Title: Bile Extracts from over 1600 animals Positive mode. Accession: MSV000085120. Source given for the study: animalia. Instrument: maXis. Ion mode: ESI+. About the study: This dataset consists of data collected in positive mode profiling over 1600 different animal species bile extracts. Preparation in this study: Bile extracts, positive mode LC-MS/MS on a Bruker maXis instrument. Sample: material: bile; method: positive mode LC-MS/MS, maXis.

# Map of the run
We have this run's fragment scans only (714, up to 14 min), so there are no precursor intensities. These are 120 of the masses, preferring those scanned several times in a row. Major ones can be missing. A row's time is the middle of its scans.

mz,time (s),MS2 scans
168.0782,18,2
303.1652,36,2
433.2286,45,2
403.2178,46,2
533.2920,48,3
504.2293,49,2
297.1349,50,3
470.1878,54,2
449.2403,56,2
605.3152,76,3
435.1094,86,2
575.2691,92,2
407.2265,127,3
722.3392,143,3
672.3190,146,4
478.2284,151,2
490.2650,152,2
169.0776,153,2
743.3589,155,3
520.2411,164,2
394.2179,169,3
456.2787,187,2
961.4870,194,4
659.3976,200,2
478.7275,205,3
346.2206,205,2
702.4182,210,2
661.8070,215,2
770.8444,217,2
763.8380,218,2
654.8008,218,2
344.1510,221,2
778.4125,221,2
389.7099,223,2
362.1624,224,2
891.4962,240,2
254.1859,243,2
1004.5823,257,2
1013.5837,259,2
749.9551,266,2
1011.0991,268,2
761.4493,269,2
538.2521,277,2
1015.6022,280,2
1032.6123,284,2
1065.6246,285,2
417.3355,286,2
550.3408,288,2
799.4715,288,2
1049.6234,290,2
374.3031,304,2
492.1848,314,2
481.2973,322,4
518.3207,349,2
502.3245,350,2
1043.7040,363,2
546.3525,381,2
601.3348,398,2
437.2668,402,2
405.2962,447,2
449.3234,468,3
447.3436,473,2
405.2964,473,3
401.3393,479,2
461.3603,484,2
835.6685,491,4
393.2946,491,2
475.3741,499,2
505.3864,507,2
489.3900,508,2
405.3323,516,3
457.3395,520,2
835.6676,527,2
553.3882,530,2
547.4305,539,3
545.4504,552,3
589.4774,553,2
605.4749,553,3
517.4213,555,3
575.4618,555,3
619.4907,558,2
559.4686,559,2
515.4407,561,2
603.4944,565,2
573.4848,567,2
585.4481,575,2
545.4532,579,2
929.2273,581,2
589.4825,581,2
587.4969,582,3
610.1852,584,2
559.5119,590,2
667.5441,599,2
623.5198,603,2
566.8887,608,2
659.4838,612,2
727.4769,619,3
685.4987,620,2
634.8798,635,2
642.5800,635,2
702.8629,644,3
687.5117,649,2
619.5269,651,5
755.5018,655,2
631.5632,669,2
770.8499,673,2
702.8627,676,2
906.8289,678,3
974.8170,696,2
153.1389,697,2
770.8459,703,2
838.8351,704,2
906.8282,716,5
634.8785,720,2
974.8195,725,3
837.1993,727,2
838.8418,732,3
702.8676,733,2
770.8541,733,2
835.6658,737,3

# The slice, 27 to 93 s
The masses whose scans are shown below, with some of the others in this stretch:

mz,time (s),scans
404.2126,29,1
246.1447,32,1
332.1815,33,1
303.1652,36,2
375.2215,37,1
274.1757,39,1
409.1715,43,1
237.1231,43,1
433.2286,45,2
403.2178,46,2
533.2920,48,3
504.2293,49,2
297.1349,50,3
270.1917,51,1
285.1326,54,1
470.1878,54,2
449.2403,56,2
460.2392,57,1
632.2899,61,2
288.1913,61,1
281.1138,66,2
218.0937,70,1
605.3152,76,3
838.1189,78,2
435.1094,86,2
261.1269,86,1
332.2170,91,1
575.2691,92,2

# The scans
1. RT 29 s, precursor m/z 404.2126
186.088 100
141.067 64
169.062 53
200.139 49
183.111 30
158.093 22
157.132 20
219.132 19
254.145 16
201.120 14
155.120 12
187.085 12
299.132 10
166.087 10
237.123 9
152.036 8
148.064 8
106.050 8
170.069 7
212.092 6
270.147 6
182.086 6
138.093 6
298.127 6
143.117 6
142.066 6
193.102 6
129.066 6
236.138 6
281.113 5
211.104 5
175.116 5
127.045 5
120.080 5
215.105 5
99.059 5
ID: Fragments with one fitting formula: 142.066 C10H8N+, 106.050 C3H8NO3+.

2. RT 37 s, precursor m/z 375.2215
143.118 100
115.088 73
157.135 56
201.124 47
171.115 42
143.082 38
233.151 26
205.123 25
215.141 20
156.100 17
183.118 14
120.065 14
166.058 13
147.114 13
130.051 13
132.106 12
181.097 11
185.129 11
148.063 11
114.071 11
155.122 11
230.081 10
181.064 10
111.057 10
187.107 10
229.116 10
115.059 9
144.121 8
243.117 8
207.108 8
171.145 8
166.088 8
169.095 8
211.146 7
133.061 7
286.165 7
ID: Fragments with one fitting formula: 157.135 C8H17N2O+, 130.051 C5H8NO3+, 120.065 C4H10NO3+, 115.088 C5H11N2O+, 111.057 C5H7N2O+.

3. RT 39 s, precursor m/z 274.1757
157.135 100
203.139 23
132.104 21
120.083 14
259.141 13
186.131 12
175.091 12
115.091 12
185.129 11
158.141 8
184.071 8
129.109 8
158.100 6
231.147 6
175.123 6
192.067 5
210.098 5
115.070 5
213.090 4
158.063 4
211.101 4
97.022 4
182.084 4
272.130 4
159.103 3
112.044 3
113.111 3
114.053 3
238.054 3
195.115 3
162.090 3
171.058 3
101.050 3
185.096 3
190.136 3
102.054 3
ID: Likely formula C12H23N3O4 ([M+H]+, ion C12H24N3O4+). Some main peaks are unassigned, so the spectrum may be mixed.

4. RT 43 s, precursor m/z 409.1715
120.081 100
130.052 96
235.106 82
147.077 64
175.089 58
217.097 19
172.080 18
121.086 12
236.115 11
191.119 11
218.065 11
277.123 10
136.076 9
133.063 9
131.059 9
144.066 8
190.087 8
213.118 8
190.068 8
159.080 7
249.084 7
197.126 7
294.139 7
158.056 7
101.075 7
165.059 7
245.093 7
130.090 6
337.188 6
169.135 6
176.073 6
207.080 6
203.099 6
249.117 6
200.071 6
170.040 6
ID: Fragments with one fitting formula: 169.135 C9H17N2O+, 144.066 C6H10NO3+, 120.081 C8H10N+. Possible markers: 120.081 (phenylalanine immonium).

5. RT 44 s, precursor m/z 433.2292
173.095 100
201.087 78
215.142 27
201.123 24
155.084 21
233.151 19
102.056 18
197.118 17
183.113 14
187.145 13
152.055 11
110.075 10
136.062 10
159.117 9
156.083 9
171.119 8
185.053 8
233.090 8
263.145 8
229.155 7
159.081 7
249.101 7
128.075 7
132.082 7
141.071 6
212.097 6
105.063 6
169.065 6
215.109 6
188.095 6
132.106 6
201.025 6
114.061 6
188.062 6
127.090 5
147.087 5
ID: Fragments with one fitting formula: 159.117 C12H15+, 141.071 C11H9+, 132.082 C9H10N+, 102.056 C4H8NO2+.

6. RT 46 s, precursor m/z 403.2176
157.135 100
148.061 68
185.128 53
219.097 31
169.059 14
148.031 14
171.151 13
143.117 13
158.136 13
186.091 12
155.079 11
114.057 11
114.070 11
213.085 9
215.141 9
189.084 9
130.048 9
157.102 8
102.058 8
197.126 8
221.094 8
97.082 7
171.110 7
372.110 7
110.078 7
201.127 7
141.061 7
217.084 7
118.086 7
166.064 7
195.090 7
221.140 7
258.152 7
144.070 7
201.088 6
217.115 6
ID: Tentative composition C17H31N4O7+.
Peak assignments: 118.086 = C5H12NO2+; 148.061 = C5H10NO4+; 157.102 = C12H13+; 157.135 = C8H17N2O+; 171.151 = C9H19N2O+; 185.128 = C9H17N2O2+; 197.126 = C5H17N4O4+; 201.088 = C8H13N2O4+; 201.127 = C14H17O+; 215.141 = C10H19N2O3+; 219.097 = C8H15N2O5+; 221.094 = C11H13N2O3+; 258.152 = C16H20NO2+
Chance of each structure for C17H30N4O7 [M+H]+: CC(C)CC(NC(=O)C(C)N)C(=O)NC(C)C(=O)NC(CCC(=O)O)C(=O)O 0.20; something else 0.80

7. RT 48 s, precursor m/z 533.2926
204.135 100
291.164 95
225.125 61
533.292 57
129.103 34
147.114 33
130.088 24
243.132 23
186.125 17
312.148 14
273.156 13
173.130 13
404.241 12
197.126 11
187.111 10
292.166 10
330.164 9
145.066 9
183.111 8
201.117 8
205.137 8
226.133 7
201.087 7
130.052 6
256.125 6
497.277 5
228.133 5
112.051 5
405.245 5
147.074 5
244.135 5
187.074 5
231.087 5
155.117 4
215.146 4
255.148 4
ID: Fragments with one fitting formula: 130.088 C6H12NO2+, 129.103 C6H13N2O+.

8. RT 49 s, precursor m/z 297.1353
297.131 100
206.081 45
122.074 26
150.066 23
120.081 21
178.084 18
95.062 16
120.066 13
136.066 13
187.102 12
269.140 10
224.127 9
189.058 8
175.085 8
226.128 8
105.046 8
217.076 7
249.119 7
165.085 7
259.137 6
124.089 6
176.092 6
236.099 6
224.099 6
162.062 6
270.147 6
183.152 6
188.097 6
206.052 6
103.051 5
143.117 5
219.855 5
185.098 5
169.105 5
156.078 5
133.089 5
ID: Fragments with one fitting formula: 120.081 C8H10N+, 95.062 C5H7N2+. Possible markers: 120.081 (phenylalanine immonium).

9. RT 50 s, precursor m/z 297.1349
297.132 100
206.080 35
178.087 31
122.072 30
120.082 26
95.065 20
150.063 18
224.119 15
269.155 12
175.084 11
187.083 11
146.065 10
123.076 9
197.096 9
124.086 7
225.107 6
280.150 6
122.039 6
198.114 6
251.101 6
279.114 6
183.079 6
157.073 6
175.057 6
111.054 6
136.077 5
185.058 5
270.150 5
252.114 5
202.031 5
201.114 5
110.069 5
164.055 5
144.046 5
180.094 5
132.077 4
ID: Losses from the precursor: CH3NO to 252.114. Fragments with one fitting formula: 120.082 C8H10N+. Possible markers: 120.082 (phenylalanine immonium).

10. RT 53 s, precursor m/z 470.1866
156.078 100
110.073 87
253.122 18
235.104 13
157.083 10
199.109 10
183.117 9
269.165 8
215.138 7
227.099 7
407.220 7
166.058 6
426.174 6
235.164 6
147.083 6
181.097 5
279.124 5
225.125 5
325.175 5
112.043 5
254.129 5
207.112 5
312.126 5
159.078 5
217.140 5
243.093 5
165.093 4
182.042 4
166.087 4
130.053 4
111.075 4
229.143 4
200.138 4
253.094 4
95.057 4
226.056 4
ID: Tentative composition C19H28N5O9+. This ion alone may not settle the call.
Peak assignments: 110.073 = C5H8N3+; 159.078 = C6H11N2O3+; 165.093 = C10H13O2+; 166.087 = C9H12NO2+; 181.097 = C9H13N2O2+; 182.042 = C3H8N3O6+; 183.117 = C14H15+; 199.109 = C9H15N2O3+; 225.125 = C11H17N2O3+; 227.099 = C5H15N4O6+; 235.104 = C7H15N4O5+; 254.129 = C15H16N3O+; 269.165 = C17H21N2O+

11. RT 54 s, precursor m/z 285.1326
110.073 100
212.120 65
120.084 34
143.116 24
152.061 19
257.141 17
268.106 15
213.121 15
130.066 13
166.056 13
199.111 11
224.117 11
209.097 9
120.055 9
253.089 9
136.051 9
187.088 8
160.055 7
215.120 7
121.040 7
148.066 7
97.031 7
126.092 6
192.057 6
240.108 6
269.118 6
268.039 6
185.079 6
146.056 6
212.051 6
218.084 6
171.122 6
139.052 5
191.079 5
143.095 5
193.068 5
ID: Losses from the precursor: CO to 257.141. Fragments with one fitting formula: 130.066 C9H8N+.

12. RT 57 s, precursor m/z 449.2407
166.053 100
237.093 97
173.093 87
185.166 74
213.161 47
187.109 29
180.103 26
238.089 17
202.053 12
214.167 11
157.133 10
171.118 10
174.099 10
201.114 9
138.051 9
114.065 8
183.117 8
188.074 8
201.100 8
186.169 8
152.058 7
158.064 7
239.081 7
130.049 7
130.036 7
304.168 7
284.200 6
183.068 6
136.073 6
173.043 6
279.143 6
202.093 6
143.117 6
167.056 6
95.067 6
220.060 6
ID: Candidate ion formulas, none certain: C27H33N2O4+ 0.19. Fragments with one fitting formula: 171.118 C13H15+, 114.065 C4H8N3O+.

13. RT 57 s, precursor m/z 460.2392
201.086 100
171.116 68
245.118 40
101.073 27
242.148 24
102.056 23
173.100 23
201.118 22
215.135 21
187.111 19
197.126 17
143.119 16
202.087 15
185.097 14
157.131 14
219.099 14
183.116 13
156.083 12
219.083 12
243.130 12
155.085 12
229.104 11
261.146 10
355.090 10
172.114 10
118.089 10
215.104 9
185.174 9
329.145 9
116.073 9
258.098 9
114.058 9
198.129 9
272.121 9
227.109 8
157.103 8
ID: Fragments with one fitting formula: 172.114 C12H14N+, 102.056 C4H8NO2+.

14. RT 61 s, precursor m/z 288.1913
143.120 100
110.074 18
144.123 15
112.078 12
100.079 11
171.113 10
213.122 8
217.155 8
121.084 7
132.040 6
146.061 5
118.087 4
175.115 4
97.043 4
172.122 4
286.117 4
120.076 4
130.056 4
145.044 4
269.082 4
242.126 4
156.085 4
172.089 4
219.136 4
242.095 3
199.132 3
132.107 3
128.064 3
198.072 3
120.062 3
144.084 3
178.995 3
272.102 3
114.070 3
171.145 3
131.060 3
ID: Likely formula C13H25N3O4 ([M+H]+, ion C13H26N3O4+). Likely class: Carboxylic acids and derivatives.
Peak assignments: 118.087 = C5H12NO2+; 132.040 = C3H6N3O3+; 143.120 = C7H15N2O+; 146.061 = C9H8NO+; 171.113 = C8H15N2O2+; 213.122 = C10H17N2O3+ loss of C3H9NO; 217.155 = C10H21N2O3+ loss of C3H5NO
Chance of each structure for C13H25N3O4 [M+H]+: Val-Ala-Val, CC(NC(=O)C(N)C(C)C)C(=O)NC(C(=O)O)C(C)C 0.06; Gly-Ile-Val, CCC(C)C(NC(=O)CN)C(=O)NC(C(=O)O)C(C)C 0.06; Gly-Leu-Val, CC(C)CC(NC(=O)CN)C(=O)NC(C(=O)O)C(C)C 0.03; something else 0.85

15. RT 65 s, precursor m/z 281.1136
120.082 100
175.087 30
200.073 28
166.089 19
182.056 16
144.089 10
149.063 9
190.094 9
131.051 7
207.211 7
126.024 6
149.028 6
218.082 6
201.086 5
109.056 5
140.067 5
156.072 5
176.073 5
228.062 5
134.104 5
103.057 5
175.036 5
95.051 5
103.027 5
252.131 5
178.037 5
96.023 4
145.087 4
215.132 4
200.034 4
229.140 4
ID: Tentatively Asp-Phe, NC(CC(=O)O)C(=O)NC(Cc1ccccc1)C(=O)O or a related isomer (C13H16N2O5, [M+H]+). Likely class: Carboxylic acids and derivatives.
Peak assignments: 95.051 = C6H7O+; 120.082 = C8H10N+; 131.051 = C9H7O+; 145.087 = C7H13O3+; 175.036 = C5H7N2O5+; 175.087 = C10H11N2O+; 200.034 = C11H6NO3+; 200.073 = C12H10NO2+; 201.086 = C8H13N2O4+ loss of C5H4O; 218.082 = C12H12NO3+ loss of CH5NO2

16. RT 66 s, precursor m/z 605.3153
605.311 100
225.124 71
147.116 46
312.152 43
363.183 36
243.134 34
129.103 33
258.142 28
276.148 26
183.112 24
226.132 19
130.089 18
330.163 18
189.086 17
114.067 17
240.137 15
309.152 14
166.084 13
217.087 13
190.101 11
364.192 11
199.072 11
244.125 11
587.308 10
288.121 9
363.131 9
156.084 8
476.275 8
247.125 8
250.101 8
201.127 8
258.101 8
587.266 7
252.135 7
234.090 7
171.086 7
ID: Losses from the precursor: H2O to 587.308, C5H7NO3 to 476.275.

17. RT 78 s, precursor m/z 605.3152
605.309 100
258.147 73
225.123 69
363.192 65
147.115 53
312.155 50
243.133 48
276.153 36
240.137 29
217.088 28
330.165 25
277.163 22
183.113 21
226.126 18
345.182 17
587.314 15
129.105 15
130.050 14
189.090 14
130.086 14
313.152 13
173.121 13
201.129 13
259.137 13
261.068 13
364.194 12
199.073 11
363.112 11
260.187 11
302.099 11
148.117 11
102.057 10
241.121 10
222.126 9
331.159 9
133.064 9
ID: Fragments with one fitting formula: 130.050 C5H8NO3+, 102.057 C4H8NO2+.

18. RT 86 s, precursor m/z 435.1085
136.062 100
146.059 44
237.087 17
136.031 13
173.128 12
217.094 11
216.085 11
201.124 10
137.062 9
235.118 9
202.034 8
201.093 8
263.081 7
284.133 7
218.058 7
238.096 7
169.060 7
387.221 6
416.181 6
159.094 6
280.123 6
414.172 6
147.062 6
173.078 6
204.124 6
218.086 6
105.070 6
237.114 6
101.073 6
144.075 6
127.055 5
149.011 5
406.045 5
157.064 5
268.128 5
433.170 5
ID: Fragments with one fitting formula: 127.055 C10H7+, 105.070 C8H9+.

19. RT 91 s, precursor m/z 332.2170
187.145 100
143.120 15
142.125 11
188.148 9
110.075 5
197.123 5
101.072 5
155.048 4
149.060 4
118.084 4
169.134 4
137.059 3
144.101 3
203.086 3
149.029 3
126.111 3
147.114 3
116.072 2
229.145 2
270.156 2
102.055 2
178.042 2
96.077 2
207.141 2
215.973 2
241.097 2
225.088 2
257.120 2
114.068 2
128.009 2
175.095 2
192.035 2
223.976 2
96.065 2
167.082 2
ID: Likely formula C15H29N3O5 ([M+H]+, ion C15H30N3O5+).
Peak assignments: 101.072 = C4H9N2O+; 187.145 = C9H19N2O2+
Chance of each structure for C15H29N3O5 [M+H]+: Thr-Ile-Val, CCC(C)C(NC(=O)C(N)C(C)O)C(=O)NC(C(=O)O)C(C)C 0.13; Thr-Leu-Val, CC(C)CC(NC(=O)C(N)C(C)O)C(=O)NC(C(=O)O)C(C)C 0.09; something else 0.78

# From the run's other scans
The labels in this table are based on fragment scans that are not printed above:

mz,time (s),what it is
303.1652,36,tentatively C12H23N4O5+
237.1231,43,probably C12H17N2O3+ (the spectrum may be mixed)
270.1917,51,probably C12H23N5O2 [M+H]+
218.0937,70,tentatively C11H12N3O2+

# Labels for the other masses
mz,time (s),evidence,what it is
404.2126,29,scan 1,unassigned
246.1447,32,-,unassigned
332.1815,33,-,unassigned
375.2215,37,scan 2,unassigned
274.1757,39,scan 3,probably C12H23N3O4 [M+H]+ (the spectrum may be mixed)
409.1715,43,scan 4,unassigned
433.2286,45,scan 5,unassigned
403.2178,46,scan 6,tentatively C17H31N4O7+
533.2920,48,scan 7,unassigned
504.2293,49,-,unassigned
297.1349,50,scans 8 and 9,unassigned
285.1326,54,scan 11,unassigned
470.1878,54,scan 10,tentatively C19H28N5O9+
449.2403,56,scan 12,unassigned
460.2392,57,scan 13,unassigned
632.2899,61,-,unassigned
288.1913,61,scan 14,probably C13H25N3O4 [M+H]+
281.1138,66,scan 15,"tentatively Asp-Phe or an isomer, C13H16N2O5 [M+H]+"
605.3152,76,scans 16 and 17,unassigned
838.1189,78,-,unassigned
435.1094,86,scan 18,unassigned
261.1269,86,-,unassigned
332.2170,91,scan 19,probably C15H29N3O5 [M+H]+
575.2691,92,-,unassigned